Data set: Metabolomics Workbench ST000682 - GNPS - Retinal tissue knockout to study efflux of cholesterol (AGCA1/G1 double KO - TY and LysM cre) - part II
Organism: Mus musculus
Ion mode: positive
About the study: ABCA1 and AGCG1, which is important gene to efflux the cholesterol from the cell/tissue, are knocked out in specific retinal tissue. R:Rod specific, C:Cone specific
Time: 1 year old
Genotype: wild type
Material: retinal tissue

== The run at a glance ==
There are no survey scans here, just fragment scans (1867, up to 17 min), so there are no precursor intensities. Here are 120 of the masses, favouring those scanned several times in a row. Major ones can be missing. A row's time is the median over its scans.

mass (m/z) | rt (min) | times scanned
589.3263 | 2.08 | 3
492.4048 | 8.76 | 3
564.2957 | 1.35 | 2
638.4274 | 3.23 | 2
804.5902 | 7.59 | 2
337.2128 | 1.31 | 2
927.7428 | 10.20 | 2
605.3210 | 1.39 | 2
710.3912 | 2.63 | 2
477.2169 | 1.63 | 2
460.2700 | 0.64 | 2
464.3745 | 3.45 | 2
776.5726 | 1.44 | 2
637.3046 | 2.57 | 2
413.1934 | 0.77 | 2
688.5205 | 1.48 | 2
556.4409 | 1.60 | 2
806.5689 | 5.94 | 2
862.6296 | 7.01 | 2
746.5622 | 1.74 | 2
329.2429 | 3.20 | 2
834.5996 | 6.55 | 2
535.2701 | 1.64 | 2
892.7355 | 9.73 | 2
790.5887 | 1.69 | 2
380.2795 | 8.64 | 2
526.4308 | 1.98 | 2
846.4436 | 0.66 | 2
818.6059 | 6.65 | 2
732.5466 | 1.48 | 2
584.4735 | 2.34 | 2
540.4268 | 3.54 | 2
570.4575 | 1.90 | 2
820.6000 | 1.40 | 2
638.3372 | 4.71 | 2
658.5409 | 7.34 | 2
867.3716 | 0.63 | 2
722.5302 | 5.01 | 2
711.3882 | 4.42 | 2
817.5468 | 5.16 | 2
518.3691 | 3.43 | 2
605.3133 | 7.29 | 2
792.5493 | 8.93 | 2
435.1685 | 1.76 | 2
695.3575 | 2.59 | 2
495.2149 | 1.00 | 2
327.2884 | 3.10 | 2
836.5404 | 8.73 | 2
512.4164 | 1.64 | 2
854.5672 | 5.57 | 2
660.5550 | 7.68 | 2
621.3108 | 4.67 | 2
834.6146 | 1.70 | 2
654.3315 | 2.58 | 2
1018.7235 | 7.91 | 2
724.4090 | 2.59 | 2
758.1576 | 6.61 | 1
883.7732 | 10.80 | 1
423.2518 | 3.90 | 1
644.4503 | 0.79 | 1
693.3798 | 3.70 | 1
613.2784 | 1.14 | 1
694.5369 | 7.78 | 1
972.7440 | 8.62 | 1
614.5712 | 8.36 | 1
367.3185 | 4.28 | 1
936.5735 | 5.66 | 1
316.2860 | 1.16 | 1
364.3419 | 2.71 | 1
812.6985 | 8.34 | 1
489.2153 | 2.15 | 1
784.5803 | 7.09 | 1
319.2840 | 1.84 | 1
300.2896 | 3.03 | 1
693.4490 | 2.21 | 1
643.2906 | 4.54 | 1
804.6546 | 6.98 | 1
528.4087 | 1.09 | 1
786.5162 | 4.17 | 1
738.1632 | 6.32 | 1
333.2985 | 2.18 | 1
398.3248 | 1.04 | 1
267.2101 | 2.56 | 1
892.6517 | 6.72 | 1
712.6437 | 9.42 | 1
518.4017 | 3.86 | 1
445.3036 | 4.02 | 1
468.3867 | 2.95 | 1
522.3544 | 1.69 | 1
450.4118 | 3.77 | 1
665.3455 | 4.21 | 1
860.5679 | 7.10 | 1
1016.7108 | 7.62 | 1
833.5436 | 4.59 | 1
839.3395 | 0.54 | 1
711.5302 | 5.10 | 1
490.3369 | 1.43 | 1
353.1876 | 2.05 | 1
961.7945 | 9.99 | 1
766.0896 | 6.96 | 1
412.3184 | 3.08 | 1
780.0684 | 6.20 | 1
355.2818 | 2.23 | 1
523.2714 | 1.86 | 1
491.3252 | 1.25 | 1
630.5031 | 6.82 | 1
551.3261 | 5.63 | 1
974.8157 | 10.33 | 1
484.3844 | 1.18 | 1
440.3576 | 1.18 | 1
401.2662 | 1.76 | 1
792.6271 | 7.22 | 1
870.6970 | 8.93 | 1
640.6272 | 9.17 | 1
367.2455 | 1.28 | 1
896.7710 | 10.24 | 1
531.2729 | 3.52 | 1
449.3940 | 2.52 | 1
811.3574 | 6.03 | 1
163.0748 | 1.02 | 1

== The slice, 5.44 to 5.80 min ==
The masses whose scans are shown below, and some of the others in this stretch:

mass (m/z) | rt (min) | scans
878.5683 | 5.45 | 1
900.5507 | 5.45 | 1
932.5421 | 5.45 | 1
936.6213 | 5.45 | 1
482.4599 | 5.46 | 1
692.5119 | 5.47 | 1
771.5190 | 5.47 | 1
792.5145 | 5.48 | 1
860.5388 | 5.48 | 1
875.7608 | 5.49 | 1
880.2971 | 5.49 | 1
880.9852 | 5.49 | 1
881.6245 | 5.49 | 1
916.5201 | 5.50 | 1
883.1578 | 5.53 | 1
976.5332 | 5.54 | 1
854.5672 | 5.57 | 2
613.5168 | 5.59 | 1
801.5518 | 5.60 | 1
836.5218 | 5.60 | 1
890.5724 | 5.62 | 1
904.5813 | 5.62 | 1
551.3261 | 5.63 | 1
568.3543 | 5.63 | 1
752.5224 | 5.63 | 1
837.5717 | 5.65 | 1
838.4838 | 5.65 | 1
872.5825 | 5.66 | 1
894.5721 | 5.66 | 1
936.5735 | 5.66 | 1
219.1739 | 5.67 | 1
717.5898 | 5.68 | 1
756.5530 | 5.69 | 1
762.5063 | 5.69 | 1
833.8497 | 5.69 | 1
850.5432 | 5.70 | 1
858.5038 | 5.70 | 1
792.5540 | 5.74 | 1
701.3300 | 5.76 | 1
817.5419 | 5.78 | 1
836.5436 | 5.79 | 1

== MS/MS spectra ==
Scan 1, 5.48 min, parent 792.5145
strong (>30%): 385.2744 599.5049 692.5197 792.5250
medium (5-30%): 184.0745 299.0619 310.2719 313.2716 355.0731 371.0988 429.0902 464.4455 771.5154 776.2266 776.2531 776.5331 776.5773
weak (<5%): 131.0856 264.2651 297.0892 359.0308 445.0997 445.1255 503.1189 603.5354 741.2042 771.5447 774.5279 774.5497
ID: Tentative composition C44H75NO9P+.
Peaks: 184.0745 C5H15NO4P+; 355.0731 C19H16O5P+; 385.2744 C25H37O3+; 464.4455 C30H58NO2+; 599.5049 C39H67O4+; 792.5250 C44H75NO9P+ (precursor)

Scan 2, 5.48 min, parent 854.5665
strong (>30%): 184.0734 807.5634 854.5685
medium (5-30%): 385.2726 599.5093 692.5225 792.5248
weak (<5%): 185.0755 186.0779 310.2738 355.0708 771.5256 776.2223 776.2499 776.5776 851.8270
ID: [M+H]+ of PC 42:10, C50H80NO8P (rule-based lipid annotation).
Peaks: 184.0734 C5H15NO4P+; 854.5685 C50H81NO8P+ (precursor)

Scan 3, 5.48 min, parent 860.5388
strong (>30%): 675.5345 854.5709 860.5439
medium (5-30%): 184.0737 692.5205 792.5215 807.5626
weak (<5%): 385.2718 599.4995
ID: Tentative composition C46H80NNaO10P+. Another ion of the same compound would help confirm this. Some main peaks are unassigned, so the spectrum may be mixed.

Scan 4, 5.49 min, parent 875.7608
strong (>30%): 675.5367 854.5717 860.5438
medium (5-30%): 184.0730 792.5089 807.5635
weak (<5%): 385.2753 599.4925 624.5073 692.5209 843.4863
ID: A weak lead: PC O-42:1, C50H100NO7P, [M+NH4]+. Some main peaks are unassigned, so the spectrum may be mixed.

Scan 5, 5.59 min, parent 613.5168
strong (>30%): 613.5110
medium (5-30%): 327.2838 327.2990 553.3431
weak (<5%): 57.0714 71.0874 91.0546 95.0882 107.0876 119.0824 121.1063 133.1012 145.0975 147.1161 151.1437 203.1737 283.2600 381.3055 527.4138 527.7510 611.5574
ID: Low-mass fragments fit 133.1012 C10H13+, 91.0546 C7H7+. Commonly read as 91.0546 (benzyl or tropylium), though other structures fit.

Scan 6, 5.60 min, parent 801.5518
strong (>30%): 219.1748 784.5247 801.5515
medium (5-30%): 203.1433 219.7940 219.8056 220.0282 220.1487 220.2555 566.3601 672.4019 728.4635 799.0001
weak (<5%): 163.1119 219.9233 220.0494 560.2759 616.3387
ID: Tentatively Irganox 3114, CC(C)(C)c1cc(Cn2c(=O)n(Cc3cc(C(C)(C)C)c(O)c(C(C)(C)C)c3)c(=O)n(Cc3cc(C(C)(C)C)c(O)c(C(C)(C)C)c3)c2=O)cc(C(C)(C)C)c1O (C48H69N3O6, [M+NH4]+). Likely class: Benzene and substituted derivatives.
Ranked candidates for C48H69N3O6 [M+NH4]+: Irganox 3114, CC(C)(C)c1cc(Cn2c(=O)n(Cc3cc(C(C)(C)C)c(O)c(C(C)(C)C)c3)c(=O)n(Cc3cc(C(C)(C)C)c(O)c(C(C)(C)C)c3)c2=O)cc(C(C)(C)C)c1O 0.66; something else 0.34
Peaks: 203.1433 C14H19O+; 219.1748 C15H23O+; 560.2759 C32H38N3O6+; 616.3387 C36H46N3O6+; 672.4019 C40H54N3O6+; 728.4635 C44H62N3O6+ loss of C4H11N; 784.5247 C48H70N3O6+ loss of NH3; 801.5515 C48H73N4O6+ (precursor)

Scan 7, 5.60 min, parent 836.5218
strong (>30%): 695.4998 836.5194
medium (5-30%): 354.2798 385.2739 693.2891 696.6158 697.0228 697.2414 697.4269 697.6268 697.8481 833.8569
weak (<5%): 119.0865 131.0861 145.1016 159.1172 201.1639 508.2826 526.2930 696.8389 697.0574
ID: phosphatidylethanolamine; PE 44:12; C49H74NO8P; [M+H]+.
Peaks: 354.2798 C24H36NO+; 697.4269 C41H62O7P+; 836.5194 C49H75NO8P+ (precursor)

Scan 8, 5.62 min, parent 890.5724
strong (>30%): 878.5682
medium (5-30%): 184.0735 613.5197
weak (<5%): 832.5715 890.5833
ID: Tentative composition C46H85NO13P+. This scan alone may not settle the call.

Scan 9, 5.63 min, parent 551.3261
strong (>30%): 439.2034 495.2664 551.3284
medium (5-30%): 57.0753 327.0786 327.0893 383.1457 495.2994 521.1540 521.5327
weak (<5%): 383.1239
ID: Likely formula C34H47O4P ([M+H]+, ion C34H48O4P+). Likely class: Organic phosphoric acids and derivatives. This scan alone may not settle the call.
Ranked candidates for C34H47O4P [M+H]+: bis(2,4-ditert-butylphenyl) phenyl phosphate, CC(C)(C)c1ccc(OP(=O)(Oc2ccccc2)Oc2ccc(C(C)(C)C)cc2C(C)(C)C)c(C(C)(C)C)c1 0.44; something else 0.56
Peaks: 327.0786 C18H16O4P+; 439.2034 C26H32O4P+; 495.2664 C30H40O4P+ loss of C4H8; 551.3284 C34H48O4P+ (precursor)

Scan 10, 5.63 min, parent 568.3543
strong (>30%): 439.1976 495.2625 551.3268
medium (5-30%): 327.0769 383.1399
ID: Comes out with scan 9, and together they fit one molecule, C34H47O4P, as [M+H]+ there and [M+NH4]+ here. The ion is then C34H51NO4P+.
Ranked candidates for C34H47O4P [M+NH4]+: bis(2,4-ditert-butylphenyl) phenyl phosphate, CC(C)(C)c1ccc(OP(=O)(Oc2ccccc2)Oc2ccc(C(C)(C)C)cc2C(C)(C)C)c(C(C)(C)C)c1 0.22; CC(C)(C)c1ccc(OP(=O)(Oc2ccc(C(C)(C)C)cc2)Oc2ccc(C(C)(C)C)cc2C(C)(C)C)cc1 (in silico) 0.12; something else 0.66
Peaks: 327.0769 C18H16O4P+; 383.1399 C22H24O4P+; 551.3268 C34H48O4P+ loss of NH3

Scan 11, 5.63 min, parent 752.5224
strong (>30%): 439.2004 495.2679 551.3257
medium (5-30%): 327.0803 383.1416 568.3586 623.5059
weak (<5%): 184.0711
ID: Tentative composition C40H76NNaO8P+. Another ion of the same compound would help confirm this. Some main peaks are unassigned, so the spectrum may be mixed.

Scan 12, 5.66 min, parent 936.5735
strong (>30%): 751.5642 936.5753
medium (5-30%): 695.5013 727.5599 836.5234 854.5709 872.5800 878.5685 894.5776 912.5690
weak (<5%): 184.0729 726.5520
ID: Tentative composition C54H83NO10P+.

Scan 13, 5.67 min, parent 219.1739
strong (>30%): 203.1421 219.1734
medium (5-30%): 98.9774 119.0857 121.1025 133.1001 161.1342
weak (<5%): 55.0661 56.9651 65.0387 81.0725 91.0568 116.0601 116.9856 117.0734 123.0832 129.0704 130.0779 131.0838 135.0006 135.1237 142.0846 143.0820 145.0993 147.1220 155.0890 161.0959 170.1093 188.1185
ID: Tentative composition C15H23O+. This spectrum alone may not be enough to confirm it.

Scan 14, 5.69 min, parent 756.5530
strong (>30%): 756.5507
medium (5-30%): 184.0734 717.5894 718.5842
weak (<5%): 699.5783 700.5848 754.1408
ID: [M+H]+ of PC 34:3, C42H78NO8P (rule-based lipid annotation). Only the total of carbons and double bonds is known.
Peaks: 184.0734 C5H15NO4P+; 756.5507 C42H79NO8P+ (precursor)

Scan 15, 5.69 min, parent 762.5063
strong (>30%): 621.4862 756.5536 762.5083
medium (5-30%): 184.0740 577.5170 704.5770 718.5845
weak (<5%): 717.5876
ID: Tentative composition C43H73NO8P+.

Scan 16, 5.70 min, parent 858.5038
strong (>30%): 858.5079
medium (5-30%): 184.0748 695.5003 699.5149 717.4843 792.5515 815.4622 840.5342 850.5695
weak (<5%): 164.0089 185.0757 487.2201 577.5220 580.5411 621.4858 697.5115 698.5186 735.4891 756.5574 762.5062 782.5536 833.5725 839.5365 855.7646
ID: Tentative composition C49H74NNaO8P+. This scan alone may not settle the call.

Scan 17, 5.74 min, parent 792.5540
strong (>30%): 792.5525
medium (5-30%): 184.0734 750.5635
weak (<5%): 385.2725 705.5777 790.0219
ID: Tentative composition C45H79NO8P+. This scan alone may not settle the call.

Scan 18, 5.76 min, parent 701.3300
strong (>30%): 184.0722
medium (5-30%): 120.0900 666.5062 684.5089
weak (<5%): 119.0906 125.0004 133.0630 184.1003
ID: Ion C35H42FN10O5+; neutral C35H41FN10O5, RDBE 20; structure open.

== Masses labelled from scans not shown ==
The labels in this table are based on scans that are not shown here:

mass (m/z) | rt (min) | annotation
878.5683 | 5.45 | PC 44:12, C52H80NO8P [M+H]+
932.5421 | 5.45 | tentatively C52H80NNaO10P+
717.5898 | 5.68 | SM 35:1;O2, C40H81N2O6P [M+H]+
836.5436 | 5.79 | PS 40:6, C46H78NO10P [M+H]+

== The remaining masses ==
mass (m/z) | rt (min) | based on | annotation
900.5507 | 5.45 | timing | probably [M+Na]+ of the molecule that gives 878.5683 (PC 44:12)
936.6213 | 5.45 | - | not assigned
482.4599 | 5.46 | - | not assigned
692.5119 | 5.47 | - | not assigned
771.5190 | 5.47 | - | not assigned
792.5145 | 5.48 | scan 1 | tentatively C44H75NO9P+
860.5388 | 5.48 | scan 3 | tentatively C46H80NNaO10P+ (the spectrum may be mixed)
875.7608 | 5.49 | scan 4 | tentatively PC O-42:1, C50H100NO7P [M+NH4]+ (the spectrum may be mixed)
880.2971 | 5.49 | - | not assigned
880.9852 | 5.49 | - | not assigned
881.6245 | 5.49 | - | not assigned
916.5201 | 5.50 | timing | probably [M+K]+ of the molecule that gives 878.5683 (PC 44:12)
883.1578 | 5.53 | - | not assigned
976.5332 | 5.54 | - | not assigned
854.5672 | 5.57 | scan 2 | PC 42:10, C50H80NO8P [M+H]+
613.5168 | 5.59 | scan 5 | not assigned
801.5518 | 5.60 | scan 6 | tentatively Irganox 3114, C48H69N3O6 [M+NH4]+, usually a lab contaminant
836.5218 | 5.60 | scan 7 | PE 44:12, C49H74NO8P [M+H]+
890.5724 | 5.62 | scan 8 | tentatively C46H85NO13P+
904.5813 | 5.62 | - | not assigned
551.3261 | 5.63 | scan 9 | probably C34H47O4P [M+H]+
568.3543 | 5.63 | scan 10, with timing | probably [M+NH4]+ of the molecule that gives 551.3261 (C34H47O4P)
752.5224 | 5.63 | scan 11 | tentatively C40H76NNaO8P+ (the spectrum may be mixed)
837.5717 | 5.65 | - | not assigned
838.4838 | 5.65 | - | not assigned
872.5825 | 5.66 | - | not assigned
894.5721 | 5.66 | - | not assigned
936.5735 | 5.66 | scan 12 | tentatively C54H83NO10P+
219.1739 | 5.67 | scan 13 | tentatively C15H23O+
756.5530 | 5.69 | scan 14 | PC 34:3, C42H78NO8P [M+H]+
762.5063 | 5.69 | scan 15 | tentatively C43H73NO8P+
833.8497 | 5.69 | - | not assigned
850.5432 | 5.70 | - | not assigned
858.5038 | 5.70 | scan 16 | tentatively C49H74NNaO8P+
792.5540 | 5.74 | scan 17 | tentatively C45H79NO8P+
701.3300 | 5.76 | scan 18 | C35H42FN10O5+
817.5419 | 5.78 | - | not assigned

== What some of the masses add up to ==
- At 5.45 min, 3 masses probably come from one molecule, PC 44:12 (C52H80NO8P): 878.5683 [M+H]+, 900.5507 [M+Na]+ and 916.5201 [M+K]+.
- At 5.63 min, 2 masses probably come from one molecule, C34H47O4P: 551.3261 [M+H]+ and 568.3543 [M+NH4]+.